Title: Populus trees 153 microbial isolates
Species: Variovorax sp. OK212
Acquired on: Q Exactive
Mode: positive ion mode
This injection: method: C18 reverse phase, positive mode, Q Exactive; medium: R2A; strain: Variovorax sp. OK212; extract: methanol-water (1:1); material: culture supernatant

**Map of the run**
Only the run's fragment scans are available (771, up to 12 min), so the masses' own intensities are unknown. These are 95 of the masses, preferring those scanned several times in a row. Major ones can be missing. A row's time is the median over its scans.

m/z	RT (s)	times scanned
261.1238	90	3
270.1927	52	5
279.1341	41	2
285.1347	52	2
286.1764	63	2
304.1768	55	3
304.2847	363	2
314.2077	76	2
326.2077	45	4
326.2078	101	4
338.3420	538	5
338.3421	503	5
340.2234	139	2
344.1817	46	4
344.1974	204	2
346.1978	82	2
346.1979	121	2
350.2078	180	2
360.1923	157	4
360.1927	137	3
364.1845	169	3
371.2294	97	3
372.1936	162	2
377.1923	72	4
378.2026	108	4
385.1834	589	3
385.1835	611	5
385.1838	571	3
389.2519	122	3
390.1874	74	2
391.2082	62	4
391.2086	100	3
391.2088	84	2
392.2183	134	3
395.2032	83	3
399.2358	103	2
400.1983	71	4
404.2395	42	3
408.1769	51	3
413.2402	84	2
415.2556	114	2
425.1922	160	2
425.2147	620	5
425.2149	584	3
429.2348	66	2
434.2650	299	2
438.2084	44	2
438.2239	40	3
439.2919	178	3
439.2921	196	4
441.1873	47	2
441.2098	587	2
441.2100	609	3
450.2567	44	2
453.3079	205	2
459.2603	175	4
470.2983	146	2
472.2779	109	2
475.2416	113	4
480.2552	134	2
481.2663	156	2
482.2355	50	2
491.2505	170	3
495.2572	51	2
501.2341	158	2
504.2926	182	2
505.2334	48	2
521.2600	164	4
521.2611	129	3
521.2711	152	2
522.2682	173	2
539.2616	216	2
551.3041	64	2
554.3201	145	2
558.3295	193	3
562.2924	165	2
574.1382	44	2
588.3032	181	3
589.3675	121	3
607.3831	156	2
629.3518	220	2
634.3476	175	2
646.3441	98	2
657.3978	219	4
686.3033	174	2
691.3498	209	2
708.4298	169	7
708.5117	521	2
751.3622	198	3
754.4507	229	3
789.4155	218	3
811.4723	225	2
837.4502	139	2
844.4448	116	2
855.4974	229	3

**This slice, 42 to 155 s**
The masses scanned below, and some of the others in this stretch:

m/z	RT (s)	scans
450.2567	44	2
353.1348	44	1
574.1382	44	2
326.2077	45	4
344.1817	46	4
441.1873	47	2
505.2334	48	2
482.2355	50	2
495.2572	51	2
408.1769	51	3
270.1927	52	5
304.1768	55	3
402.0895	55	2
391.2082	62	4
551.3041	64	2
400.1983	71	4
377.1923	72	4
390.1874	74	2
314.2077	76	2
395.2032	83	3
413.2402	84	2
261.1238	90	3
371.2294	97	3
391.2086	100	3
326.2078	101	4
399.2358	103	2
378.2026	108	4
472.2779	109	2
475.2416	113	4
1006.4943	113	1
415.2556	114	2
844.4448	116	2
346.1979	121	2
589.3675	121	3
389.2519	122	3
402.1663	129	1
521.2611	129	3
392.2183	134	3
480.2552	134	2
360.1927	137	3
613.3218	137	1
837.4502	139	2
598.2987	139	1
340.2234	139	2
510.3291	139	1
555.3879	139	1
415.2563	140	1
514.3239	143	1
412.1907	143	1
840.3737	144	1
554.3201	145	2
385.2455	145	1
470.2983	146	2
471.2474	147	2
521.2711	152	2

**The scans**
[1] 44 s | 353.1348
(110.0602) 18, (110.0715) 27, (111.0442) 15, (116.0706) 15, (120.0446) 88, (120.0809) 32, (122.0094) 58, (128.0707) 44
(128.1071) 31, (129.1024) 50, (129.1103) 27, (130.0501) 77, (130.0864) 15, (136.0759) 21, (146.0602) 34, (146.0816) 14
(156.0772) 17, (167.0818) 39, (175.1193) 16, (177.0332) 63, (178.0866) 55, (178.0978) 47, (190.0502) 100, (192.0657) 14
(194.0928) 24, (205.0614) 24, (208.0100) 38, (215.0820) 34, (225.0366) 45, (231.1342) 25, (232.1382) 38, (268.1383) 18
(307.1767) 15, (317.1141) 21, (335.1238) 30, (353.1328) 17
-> Best ion formula, uncertain: C16H21N2O7+. The call may need more than this one scan. Confidence 0.66.
Peaks:
m/z 110.0602 C6H8NO+
m/z 111.0442 C6H7O2+
m/z 116.0706 C5H10NO2+
m/z 120.0446 C7H6NO+
m/z 122.0094 C2H4NO5+
m/z 128.0707 C6H10NO2+
m/z 128.1071 C7H14NO+
m/z 130.0501 C5H8NO3+
m/z 130.0864 C6H12NO2+
m/z 136.0759 C8H10NO+
m/z 146.0602 C9H8NO+
m/z 146.0816 C6H12NO3+
m/z 167.0818 C8H11N2O2+ (loss of C8H10O5)
m/z 178.0866 C10H12NO2+ (loss of C6H9NO5)
m/z 190.0502 C10H8NO3+ (loss of C6H13NO4)
m/z 192.0657 C10H10NO3+ (loss of C6H11NO4)
m/z 205.0614 C10H9N2O3+ (loss of C6H12O4)
m/z 215.0820 C12H11N2O2+ (loss of C4H10O5)
m/z 317.1141 C16H17N2O5+ (loss of 2 H2O)
m/z 335.1238 C16H19N2O6+ (loss of H2O)
m/z 353.1328 C16H21N2O7+ precursor
Candidates for C16H20N2O7 [M+H]+, with the chance of each:
46% Cc1cc2nc(C(=O)O)c(=O)n(CC(O)C(O)C(O)CO)c2cc1C
54% other

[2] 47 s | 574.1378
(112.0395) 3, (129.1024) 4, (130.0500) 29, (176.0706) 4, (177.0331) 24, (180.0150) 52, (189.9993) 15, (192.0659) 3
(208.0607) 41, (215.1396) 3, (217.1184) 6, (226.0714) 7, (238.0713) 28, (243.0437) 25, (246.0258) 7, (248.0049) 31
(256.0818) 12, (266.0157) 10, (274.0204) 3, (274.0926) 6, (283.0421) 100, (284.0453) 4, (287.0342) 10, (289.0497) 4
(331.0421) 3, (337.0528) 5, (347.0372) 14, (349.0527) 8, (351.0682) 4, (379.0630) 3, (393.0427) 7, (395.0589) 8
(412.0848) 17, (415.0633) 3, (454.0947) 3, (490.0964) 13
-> Neutral losses: C6H10O5 to 412.0848. Small ions: 130.0500 C5H8NO3+.

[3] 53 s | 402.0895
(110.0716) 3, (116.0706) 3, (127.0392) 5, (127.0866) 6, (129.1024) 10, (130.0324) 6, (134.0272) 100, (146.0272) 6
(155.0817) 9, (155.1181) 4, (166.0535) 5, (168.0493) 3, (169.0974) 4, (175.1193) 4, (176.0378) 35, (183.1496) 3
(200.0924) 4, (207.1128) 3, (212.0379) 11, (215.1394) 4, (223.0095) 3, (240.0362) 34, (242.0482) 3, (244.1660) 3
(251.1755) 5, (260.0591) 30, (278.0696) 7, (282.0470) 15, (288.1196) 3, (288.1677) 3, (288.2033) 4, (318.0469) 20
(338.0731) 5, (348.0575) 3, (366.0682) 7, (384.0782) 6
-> Neutral losses: C6H10O5 to 240.0362. Small ions: 155.0817 C7H11N2O2+, 127.0866 C6H11N2O+.

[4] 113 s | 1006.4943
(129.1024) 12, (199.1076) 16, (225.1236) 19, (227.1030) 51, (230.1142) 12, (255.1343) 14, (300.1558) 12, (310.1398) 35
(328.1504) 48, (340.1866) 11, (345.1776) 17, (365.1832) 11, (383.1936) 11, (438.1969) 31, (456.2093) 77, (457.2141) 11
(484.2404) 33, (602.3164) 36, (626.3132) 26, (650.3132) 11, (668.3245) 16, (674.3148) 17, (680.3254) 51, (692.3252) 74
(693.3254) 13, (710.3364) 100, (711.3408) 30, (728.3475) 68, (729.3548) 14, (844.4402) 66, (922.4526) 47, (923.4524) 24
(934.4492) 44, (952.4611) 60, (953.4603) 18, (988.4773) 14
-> Neutral losses: 3 H2O to 952.4611, C6H10O5 to 844.4402.

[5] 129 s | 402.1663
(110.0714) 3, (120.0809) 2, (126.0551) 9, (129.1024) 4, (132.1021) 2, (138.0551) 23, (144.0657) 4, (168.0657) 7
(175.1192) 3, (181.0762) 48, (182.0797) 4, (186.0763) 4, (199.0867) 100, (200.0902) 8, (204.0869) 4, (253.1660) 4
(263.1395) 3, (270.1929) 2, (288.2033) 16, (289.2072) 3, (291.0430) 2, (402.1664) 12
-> Neutral losses: C8H13NO5 to 199.0867. Small ions: 168.0657 C8H10NO3+, 138.0551 C7H8NO2+, 126.0551 C6H8NO2+.

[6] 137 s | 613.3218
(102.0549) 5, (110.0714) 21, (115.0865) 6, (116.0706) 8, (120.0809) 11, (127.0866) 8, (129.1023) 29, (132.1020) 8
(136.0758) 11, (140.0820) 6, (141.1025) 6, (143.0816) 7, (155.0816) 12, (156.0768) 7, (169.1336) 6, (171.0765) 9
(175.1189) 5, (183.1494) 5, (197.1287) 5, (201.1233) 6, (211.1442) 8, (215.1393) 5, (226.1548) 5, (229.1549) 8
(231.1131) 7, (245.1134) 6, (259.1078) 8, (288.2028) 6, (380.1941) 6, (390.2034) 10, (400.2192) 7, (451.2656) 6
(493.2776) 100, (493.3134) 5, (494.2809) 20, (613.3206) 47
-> Small ions: 171.0765 C7H11N2O3+, 169.1336 C9H17N2O+, 156.0768 C6H10N3O2+, 155.0816 C7H11N2O2+, 143.0816 C6H11N2O2+, 141.1025 C7H13N2O+, 140.0820 C6H10N3O+, 136.0758 C8H10NO+, 132.1020 C6H14NO2+, 127.0866 C6H11N2O+, 116.0706 C5H10NO2+, 115.0865 C5H11N2O+, 110.0714 C5H8N3+, 102.0549 C4H8NO2+. Commonly read as 110.0714 (histidine immonium), though other structures fit.

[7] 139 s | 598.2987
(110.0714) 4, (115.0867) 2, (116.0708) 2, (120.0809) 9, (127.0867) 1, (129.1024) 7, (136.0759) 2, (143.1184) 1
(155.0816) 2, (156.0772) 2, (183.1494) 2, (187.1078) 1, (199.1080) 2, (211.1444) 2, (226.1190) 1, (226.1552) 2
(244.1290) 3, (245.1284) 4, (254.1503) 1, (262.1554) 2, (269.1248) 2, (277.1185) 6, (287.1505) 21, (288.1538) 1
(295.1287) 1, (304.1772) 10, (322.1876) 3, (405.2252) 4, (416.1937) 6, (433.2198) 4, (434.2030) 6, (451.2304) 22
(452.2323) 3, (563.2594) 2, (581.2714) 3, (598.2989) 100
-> Likely formula C29H39N7O7 ([M+H]+, ion C29H40N7O7+). Confidence 0.99. Class: Polypeptides.
Peaks:
m/z 110.0714 C5H8N3+
m/z 115.0867 C5H11N2O+
m/z 116.0708 C5H10NO2+
m/z 127.0867 C6H11N2O+
m/z 136.0759 C8H10NO+
m/z 143.1184 C7H15N2O+
m/z 155.0816 C7H11N2O2+
m/z 156.0772 C6H10N3O2+
m/z 183.1494 C10H19N2O+
m/z 187.1078 C8H15N2O3+
m/z 199.1080 C9H15N2O3+
m/z 211.1444 C11H19N2O2+
m/z 226.1190 C10H16N3O3+
m/z 226.1552 C11H20N3O2+
m/z 244.1290 C10H18N3O4+
m/z 245.1284 C14H17N2O2+
m/z 254.1503 C12H20N3O3+
m/z 262.1554 C14H20N3O2+
m/z 269.1248 C11H17N4O4+
m/z 277.1185 C14H17N2O4+
m/z 287.1505 C15H19N4O2+
m/z 295.1287 C14H19N2O5+
m/z 304.1772 C15H22N5O2+
m/z 405.2252 C19H29N6O4+ (loss of C10H11NO3)
m/z 416.1937 C20H26N5O5+ (loss of C9H14N2O2)
m/z 433.2198 C20H29N6O5+ (loss of C9H11NO2)
m/z 434.2030 C20H28N5O6+ (loss of C9H12N2O)
m/z 451.2304 C20H31N6O6+ (loss of C9H9NO)
m/z 581.2714 C29H37N6O7+ (loss of NH3)
m/z 598.2989 C29H40N7O7+ precursor
Candidates for C29H39N7O7 [M+H]+, with the chance of each:
17% N=C(N)NCCCC(NC(=O)C(N)Cc1ccccc1)C(=O)NC(CCC(=O)O)C(=O)NC(Cc1ccccc1)C(=O)O (in silico)
83% other

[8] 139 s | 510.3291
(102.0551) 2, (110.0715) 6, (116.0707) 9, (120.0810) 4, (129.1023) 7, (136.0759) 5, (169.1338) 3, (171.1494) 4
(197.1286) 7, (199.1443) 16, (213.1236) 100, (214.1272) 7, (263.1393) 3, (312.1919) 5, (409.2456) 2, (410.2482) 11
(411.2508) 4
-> Likely formula C25H43N5O6 ([M+H]+, ion C25H44N5O6+). Confidence 0.95. Class: Polypeptides.
Peaks:
m/z 110.0715 C5H8N3+
m/z 116.0707 C5H10NO2+
m/z 136.0759 C8H10NO+
m/z 171.1494 C9H19N2O+
m/z 197.1286 C10H17N2O2+
m/z 199.1443 C10H19N2O2+
m/z 213.1236 C10H17N2O3+
m/z 312.1919 C15H26N3O4+ (loss of C10H18N2O2)
Candidates for C25H43N5O6 [M+H]+, with the chance of each:
49% CC(C)C(N)C(=O)NC(C(=O)NC(C(=O)N1CCCC1C(=O)N1CCCC1C(=O)O)C(C)C)C(C)C
3% CC(C)C(N)C(=O)NC(C(=O)N1CCCC1C(=O)NC(C(=O)N1CCCC1C(=O)O)C(C)C)C(C)C
48% other

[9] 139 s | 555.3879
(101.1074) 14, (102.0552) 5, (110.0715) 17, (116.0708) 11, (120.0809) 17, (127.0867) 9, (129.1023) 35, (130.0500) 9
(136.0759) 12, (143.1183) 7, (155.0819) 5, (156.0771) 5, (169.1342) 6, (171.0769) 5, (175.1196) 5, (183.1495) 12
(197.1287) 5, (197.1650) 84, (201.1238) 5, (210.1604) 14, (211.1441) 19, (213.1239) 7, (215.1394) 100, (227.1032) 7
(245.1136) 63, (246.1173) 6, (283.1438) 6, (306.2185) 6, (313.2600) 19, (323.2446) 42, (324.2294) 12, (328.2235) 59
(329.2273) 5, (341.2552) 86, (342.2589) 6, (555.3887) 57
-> Likely formula C27H50N6O6 ([M+H]+, ion C27H51N6O6+). Confidence 0.93.
Peaks:
m/z 101.1074 C5H13N2+
m/z 102.0552 C4H8NO2+
m/z 110.0715 C5H8N3+
m/z 116.0708 C5H10NO2+
m/z 127.0867 C6H11N2O+
m/z 130.0500 C5H8NO3+
m/z 136.0759 C8H10NO+
m/z 143.1183 C7H15N2O+
m/z 155.0819 C7H11N2O2+
m/z 156.0771 C6H10N3O2+
m/z 169.1342 C9H17N2O+
m/z 171.0769 C7H11N2O3+
m/z 175.1196 C6H15N4O2+
m/z 183.1495 C10H19N2O+
m/z 197.1287 C10H17N2O2+
m/z 197.1650 C11H21N2O+
m/z 201.1238 C9H17N2O3+
m/z 210.1604 C11H20N3O+
m/z 211.1441 C11H19N2O2+
m/z 213.1239 C10H17N2O3+
m/z 215.1394 C10H19N2O3+
m/z 245.1136 C10H17N2O5+
m/z 283.1438 C17H19N2O2+
m/z 306.2185 C17H28N3O2+
m/z 313.2600 C16H33N4O2+
m/z 323.2446 C17H31N4O2+
m/z 324.2294 C17H30N3O3+
m/z 328.2235 C16H30N3O4+
m/z 341.2552 C17H33N4O3+
m/z 555.3887 C27H51N6O6+ precursor

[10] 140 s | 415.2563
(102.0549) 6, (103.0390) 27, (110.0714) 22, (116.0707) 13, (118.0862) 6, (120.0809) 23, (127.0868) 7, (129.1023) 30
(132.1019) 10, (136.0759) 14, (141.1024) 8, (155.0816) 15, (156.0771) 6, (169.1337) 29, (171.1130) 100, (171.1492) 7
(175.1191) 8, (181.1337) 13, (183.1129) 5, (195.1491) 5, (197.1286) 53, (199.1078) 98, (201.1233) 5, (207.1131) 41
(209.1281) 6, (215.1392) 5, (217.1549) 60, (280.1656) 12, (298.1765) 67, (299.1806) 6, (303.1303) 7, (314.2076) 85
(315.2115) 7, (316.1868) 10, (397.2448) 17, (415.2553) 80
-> Likely formula C19H34N4O6 ([M+H]+, ion C19H35N4O6+). Confidence 0.97.
Peaks:
m/z 102.0549 C4H8NO2+
m/z 103.0390 C4H7O3+
m/z 110.0714 C5H8N3+
m/z 116.0707 C5H10NO2+
m/z 118.0862 C5H12NO2+
m/z 127.0868 C6H11N2O+
m/z 132.1019 C6H14NO2+
m/z 136.0759 C8H10NO+
m/z 141.1024 C7H13N2O+
m/z 155.0816 C7H11N2O2+
m/z 156.0771 C6H10N3O2+
m/z 169.1337 C9H17N2O+
m/z 171.1130 C8H15N2O2+
m/z 171.1492 C9H19N2O+
m/z 175.1191 C6H15N4O2+
m/z 181.1337 C10H17N2O+
m/z 183.1129 C9H15N2O2+
m/z 195.1491 C11H19N2O+
m/z 197.1286 C10H17N2O2+
m/z 199.1078 C9H15N2O3+
m/z 201.1233 C9H17N2O3+
m/z 207.1131 C11H15N2O2+
m/z 209.1281 C11H17N2O2+
m/z 215.1392 C10H19N2O3+
m/z 217.1549 C10H21N2O3+ (loss of C9H14N2O3)
m/z 280.1656 C14H22N3O3+ (loss of C5H13NO3)
m/z 298.1765 C14H24N3O4+ (loss of C5H11NO2)
m/z 303.1303 C11H19N4O6+ (loss of C8H16)
m/z 314.2076 C15H28N3O4+ (loss of C4H7NO2)
m/z 316.1868 C14H26N3O5+ (loss of C5H9NO)
m/z 397.2448 C19H33N4O5+ (loss of H2O)
m/z 415.2553 C19H35N4O6+ precursor

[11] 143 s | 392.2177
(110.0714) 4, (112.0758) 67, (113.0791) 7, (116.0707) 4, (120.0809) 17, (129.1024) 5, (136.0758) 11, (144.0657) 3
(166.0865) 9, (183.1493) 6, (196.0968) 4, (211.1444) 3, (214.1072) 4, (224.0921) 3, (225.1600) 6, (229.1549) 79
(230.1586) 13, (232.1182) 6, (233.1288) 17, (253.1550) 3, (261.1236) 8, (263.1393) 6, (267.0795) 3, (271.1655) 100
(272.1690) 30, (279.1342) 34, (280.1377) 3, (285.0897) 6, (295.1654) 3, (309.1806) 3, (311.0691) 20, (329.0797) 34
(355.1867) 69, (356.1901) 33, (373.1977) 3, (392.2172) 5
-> Likely formula C20H29N3O5 ([M+H]+, ion C20H30N3O5+). Confidence 0.90.
Peaks:
m/z 112.0758 C6H10NO+
m/z 116.0707 C5H10NO2+
m/z 136.0758 C8H10NO+
m/z 166.0865 C9H12NO2+
m/z 183.1493 C10H19N2O+
m/z 196.0968 C10H14NO3+ (loss of C10H16N2O2)
m/z 214.1072 C10H16NO4+ (loss of C10H14N2O)
m/z 225.1600 C12H21N2O2+ (loss of C8H9NO3)
m/z 229.1549 C11H21N2O3+ (loss of C9H9NO2)
m/z 232.1182 C10H18NO5+ (loss of C10H12N2)
m/z 233.1288 C13H17N2O2+ (loss of C7H13NO3)
m/z 261.1236 C14H17N2O3+ (loss of C6H13NO2)
m/z 263.1393 C14H19N2O3+ (loss of C6H11NO2)
m/z 271.1655 C13H23N2O4+ (loss of C7H7NO)
m/z 279.1342 C14H19N2O4+ (loss of C6H11NO)
m/z 392.2172 C20H30N3O5+ precursor

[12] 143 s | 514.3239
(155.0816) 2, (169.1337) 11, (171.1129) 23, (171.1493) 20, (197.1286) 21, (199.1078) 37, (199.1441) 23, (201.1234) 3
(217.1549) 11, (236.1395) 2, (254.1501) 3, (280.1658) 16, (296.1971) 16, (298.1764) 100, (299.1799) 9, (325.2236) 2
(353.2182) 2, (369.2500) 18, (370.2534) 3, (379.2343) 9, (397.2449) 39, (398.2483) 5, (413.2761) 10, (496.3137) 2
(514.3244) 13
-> Likely formula C24H43N5O7 ([M+H]+, ion C24H44N5O7+). Confidence 1.00. Class: Polypeptides.
Peaks:
m/z 169.1337 C9H17N2O+
m/z 171.1129 C8H15N2O2+
m/z 171.1493 C9H19N2O+
m/z 197.1286 C10H17N2O2+
m/z 199.1078 C9H15N2O3+
m/z 199.1441 C10H19N2O2+
m/z 217.1549 C10H21N2O3+
m/z 280.1658 C14H22N3O3+
m/z 296.1971 C15H26N3O3+
m/z 298.1764 C14H24N3O4+
m/z 369.2500 C18H33N4O4+ (loss of C6H11NO3)
m/z 379.2343 C19H31N4O4+ (loss of C5H13NO3)
m/z 397.2449 C19H33N4O5+ (loss of C5H11NO2)
m/z 413.2761 C20H37N4O5+ (loss of C4H7NO2)
m/z 514.3244 C24H44N5O7+ precursor
Candidates for C24H43N5O7 [M+H]+, with the chance of each:
11% CC(C)C(NC(=O)C(NC(=O)C(NC(=O)C1CCCN1C(=O)C(N)C(C)O)C(C)C)C(C)C)C(=O)O (in silico)
89% other

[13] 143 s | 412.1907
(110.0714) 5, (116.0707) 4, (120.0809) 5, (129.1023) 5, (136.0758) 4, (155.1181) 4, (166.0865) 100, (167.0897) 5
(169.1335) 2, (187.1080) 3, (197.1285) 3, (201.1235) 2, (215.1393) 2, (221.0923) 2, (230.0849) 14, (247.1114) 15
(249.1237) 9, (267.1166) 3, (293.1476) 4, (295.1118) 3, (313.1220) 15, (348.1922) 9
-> Likely formula C19H29N3O5S ([M+H]+, ion C19H30N3O5S+). Confidence 0.99. Class: Polypeptides.
Peaks:
m/z 110.0714 C5H8N3+
m/z 166.0865 C9H12NO2+
m/z 230.0849 C10H16NO3S+ (loss of C9H14N2O2)
m/z 249.1237 C13H17N2O3+ (loss of C6H13NO2S)
m/z 313.1220 C14H21N2O4S+ (loss of C5H9NO)
m/z 348.1922 C18H26N3O4+ (loss of CH4OS)
Candidates for C19H29N3O5S [M+H]+, with the chance of each:
10% CC(C)C(N)C(=O)NC(CCS(C)=O)C(=O)NC(Cc1ccccc1)C(=O)O (in silico)
90% other

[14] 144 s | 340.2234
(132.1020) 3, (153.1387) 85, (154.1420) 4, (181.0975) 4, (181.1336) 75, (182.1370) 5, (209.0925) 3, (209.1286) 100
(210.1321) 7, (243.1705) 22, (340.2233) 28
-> Likely formula C17H29N3O4 ([M+H]+, ion C17H30N3O4+). Confidence 0.98.
Peaks:
m/z 153.1387 C9H17N2+ (loss of C8H13NO4)
m/z 181.1336 C10H17N2O+ (loss of C7H13NO3)
m/z 209.1286 C11H17N2O2+ (loss of C6H13NO2)
m/z 243.1705 C12H23N2O3+ (loss of C5H7NO)
m/z 340.2233 C17H30N3O4+ precursor

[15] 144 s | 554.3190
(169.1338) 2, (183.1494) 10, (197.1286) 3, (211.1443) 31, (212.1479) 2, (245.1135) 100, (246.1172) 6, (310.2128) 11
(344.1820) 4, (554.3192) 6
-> Likely formula C26H43N5O8 ([M+H]+, ion C26H44N5O8+). Confidence 0.97.
Peaks:
m/z 183.1494 C10H19N2O+
m/z 211.1443 C11H19N2O2+
m/z 245.1135 C10H17N2O5+
m/z 310.2128 C16H28N3O3+
m/z 344.1820 C15H26N3O6+
m/z 554.3192 C26H44N5O8+ precursor
Candidates for C26H43N5O8 [M+H]+, with the chance of each:
9% CC(C)CC(N)C(=O)N1CCCC1C(=O)NC(C(=O)N1CCCC1C(=O)NC(CCC(=O)O)C(=O)O)C(C)C (in silico)
3% CCC(C)C(N)C(=O)N1CCCC1C(=O)NC(C(=O)N1CCCC1C(=O)NC(CCC(=O)O)C(=O)O)C(C)C (in silico)
88% other

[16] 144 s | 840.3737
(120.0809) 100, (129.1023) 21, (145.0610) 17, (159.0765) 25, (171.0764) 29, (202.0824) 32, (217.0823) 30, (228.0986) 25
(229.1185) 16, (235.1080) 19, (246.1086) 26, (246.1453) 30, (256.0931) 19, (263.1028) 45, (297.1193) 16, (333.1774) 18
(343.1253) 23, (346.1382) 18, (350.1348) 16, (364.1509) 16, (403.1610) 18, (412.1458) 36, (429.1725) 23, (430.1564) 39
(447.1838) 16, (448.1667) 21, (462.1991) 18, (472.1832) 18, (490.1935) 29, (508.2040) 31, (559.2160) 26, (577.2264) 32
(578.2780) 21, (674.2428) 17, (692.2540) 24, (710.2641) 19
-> Small ions: 171.0764 C7H11N2O3+, 159.0765 C6H11N2O3+, 145.0610 C5H9N2O3+.

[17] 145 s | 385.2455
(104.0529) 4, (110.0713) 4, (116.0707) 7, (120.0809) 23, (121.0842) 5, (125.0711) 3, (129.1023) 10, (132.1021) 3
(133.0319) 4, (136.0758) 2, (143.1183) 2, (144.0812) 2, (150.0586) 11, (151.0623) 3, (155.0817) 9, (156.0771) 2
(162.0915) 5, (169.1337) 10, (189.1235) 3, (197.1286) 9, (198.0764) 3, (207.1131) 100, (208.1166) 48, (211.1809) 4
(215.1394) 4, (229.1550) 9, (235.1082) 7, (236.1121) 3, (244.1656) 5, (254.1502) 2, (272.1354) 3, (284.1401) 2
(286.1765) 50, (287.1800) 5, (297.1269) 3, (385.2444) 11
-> Likely formula C18H32N4O5 ([M+H]+, ion C18H33N4O5+). Confidence 0.94. Class: Polypeptides.
Peaks:
m/z 116.0707 C5H10NO2+
m/z 155.0817 C7H11N2O2+
m/z 162.0915 C10H12NO+
m/z 169.1337 C9H17N2O+
m/z 197.1286 C10H17N2O2+ (loss of C8H16N2O3)
m/z 207.1131 C11H15N2O2+ (loss of C7H18N2O3)
m/z 215.1394 C10H19N2O3+ (loss of C8H14N2O2)
m/z 229.1550 C11H21N2O3+ (loss of C7H12N2O2)
m/z 244.1656 C11H22N3O3+ (loss of C7H11NO2)
m/z 286.1765 C13H24N3O4+ (loss of C5H9NO)
m/z 385.2444 C18H33N4O5+ precursor

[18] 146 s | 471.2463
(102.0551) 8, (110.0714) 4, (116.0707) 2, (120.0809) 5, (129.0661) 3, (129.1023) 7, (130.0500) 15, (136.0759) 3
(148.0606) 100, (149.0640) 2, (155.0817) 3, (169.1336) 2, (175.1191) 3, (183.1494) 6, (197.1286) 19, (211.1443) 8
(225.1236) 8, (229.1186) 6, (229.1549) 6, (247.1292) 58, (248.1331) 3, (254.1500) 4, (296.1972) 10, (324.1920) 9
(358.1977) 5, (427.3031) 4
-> Likely formula C21H34N4O8 ([M+H]+, ion C21H35N4O8+). Confidence 0.97. Class: Polypeptides.
Peaks:
m/z 102.0551 C4H8NO2+
m/z 110.0714 C5H8N3+
m/z 130.0500 C5H8NO3+
m/z 148.0606 C5H10NO4+
m/z 183.1494 C10H19N2O+
m/z 197.1286 C10H17N2O2+
m/z 211.1443 C11H19N2O2+
m/z 225.1236 C11H17N2O3+
m/z 229.1186 C10H17N2O4+
m/z 229.1549 C11H21N2O3+
m/z 247.1292 C10H19N2O5+
m/z 296.1972 C15H26N3O3+ (loss of C6H9NO5)
m/z 324.1920 C16H26N3O4+ (loss of C5H9NO4)
m/z 358.1977 C16H28N3O6+ (loss of C5H7NO2)

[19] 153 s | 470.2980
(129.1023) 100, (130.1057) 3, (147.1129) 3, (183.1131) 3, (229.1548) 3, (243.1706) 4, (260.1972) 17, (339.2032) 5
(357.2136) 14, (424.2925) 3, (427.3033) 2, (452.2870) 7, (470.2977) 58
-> Ion formula C22H40N5O6+; adduct and structure open. Confidence 0.91.
Peaks:
m/z 243.1706 C12H23N2O3+
m/z 260.1972 C12H26N3O3+
m/z 339.2032 C16H27N4O4+ (loss of C6H13NO2)
m/z 357.2136 C16H29N4O5+ (loss of C6H11NO)
m/z 452.2870 C22H38N5O5+ (loss of H2O)
m/z 470.2977 C22H40N5O6+ precursor

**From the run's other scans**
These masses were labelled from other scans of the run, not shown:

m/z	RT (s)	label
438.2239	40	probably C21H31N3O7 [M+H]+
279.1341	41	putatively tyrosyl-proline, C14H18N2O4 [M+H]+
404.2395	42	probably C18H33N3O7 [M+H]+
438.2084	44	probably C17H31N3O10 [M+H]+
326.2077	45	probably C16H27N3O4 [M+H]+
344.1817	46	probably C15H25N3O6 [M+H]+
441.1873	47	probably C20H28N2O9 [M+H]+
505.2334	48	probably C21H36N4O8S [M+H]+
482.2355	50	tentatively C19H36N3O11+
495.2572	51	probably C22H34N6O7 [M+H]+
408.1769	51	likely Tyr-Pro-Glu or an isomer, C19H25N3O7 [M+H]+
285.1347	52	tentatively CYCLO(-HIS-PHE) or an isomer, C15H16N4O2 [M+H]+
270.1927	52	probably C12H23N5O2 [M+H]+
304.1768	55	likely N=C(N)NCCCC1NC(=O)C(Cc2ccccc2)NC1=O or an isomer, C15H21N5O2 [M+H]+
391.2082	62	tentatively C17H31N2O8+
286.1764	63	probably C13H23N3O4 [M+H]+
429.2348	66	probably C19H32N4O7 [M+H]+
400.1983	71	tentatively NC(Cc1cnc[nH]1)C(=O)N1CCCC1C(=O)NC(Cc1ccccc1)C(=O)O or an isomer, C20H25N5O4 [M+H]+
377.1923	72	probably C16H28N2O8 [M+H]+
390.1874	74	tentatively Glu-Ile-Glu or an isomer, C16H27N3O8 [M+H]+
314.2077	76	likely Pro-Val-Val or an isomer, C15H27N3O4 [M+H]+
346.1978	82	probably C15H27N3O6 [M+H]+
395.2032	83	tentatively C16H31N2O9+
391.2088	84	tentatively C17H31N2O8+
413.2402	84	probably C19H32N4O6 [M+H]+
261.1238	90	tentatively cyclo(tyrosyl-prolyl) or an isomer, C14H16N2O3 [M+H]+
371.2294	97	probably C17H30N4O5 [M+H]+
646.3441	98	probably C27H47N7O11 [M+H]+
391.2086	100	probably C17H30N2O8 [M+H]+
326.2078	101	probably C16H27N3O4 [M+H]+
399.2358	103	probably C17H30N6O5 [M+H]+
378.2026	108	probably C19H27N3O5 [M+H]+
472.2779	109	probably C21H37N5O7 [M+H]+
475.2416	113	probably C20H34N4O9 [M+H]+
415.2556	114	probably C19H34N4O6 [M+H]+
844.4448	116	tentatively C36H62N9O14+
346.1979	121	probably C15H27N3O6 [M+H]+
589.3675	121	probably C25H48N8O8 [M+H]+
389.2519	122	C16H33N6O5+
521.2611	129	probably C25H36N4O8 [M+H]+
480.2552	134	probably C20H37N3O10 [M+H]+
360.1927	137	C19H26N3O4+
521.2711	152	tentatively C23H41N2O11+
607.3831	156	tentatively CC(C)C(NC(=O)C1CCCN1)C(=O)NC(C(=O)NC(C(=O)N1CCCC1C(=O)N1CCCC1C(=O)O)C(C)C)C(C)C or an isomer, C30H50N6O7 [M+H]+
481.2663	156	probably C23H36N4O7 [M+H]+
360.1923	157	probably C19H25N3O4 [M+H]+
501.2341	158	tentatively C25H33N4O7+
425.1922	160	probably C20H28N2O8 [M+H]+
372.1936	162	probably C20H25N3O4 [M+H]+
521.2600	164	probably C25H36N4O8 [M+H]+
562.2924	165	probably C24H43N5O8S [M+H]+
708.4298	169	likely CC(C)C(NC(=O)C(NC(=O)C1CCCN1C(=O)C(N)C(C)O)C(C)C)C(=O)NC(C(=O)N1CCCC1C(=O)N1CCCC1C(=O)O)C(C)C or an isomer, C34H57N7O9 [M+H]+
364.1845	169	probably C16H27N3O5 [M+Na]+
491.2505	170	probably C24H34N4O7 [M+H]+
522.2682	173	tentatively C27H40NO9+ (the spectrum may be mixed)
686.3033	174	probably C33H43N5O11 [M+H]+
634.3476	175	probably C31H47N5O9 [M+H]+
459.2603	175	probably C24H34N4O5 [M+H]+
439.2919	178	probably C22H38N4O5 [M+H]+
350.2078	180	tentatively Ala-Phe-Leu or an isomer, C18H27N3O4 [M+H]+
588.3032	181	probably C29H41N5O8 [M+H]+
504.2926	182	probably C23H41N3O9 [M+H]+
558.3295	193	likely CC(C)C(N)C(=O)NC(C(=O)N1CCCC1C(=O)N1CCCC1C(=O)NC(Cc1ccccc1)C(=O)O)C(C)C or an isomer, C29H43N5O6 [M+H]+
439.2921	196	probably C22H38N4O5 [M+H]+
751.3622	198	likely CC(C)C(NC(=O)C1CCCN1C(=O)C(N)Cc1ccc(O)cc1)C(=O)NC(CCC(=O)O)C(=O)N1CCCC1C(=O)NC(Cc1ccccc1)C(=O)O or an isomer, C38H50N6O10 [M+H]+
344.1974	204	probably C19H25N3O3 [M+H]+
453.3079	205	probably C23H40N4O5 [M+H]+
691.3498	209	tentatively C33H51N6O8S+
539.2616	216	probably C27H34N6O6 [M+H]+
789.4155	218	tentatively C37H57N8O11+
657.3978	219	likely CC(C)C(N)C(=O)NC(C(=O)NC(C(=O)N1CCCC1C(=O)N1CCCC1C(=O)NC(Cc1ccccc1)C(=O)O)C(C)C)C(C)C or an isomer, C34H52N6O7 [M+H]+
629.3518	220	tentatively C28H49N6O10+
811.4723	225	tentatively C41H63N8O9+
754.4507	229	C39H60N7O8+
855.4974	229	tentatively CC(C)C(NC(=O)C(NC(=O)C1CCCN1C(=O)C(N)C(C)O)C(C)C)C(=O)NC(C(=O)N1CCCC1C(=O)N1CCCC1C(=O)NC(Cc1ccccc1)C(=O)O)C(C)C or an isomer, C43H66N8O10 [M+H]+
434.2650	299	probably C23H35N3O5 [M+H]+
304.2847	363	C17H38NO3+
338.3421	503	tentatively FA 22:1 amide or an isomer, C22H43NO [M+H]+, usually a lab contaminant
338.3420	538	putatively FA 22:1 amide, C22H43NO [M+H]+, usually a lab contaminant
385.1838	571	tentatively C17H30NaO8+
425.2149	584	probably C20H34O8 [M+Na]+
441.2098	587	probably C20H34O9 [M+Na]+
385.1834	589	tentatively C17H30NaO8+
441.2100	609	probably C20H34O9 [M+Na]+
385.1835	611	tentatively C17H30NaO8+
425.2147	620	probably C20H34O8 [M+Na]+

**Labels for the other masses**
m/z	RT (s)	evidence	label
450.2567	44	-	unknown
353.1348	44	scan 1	tentatively C16H21N2O7+
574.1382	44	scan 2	unknown
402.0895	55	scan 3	unknown
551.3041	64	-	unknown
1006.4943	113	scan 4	unknown
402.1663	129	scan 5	unknown
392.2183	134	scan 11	probably C20H29N3O5 [M+H]+
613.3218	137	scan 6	unknown
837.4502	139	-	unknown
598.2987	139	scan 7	probably C29H39N7O7 [M+H]+
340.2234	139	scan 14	probably C17H29N3O4 [M+H]+
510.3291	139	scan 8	probably C25H43N5O6 [M+H]+
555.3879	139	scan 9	probably C27H50N6O6 [M+H]+
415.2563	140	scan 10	probably C19H34N4O6 [M+H]+
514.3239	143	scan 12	probably C24H43N5O7 [M+H]+
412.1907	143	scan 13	probably C19H29N3O5S [M+H]+
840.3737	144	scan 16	unknown
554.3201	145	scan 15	probably C26H43N5O8 [M+H]+
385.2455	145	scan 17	probably C18H32N4O5 [M+H]+
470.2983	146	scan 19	C22H40N5O6+
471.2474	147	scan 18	probably C21H34N4O8 [M+H]+
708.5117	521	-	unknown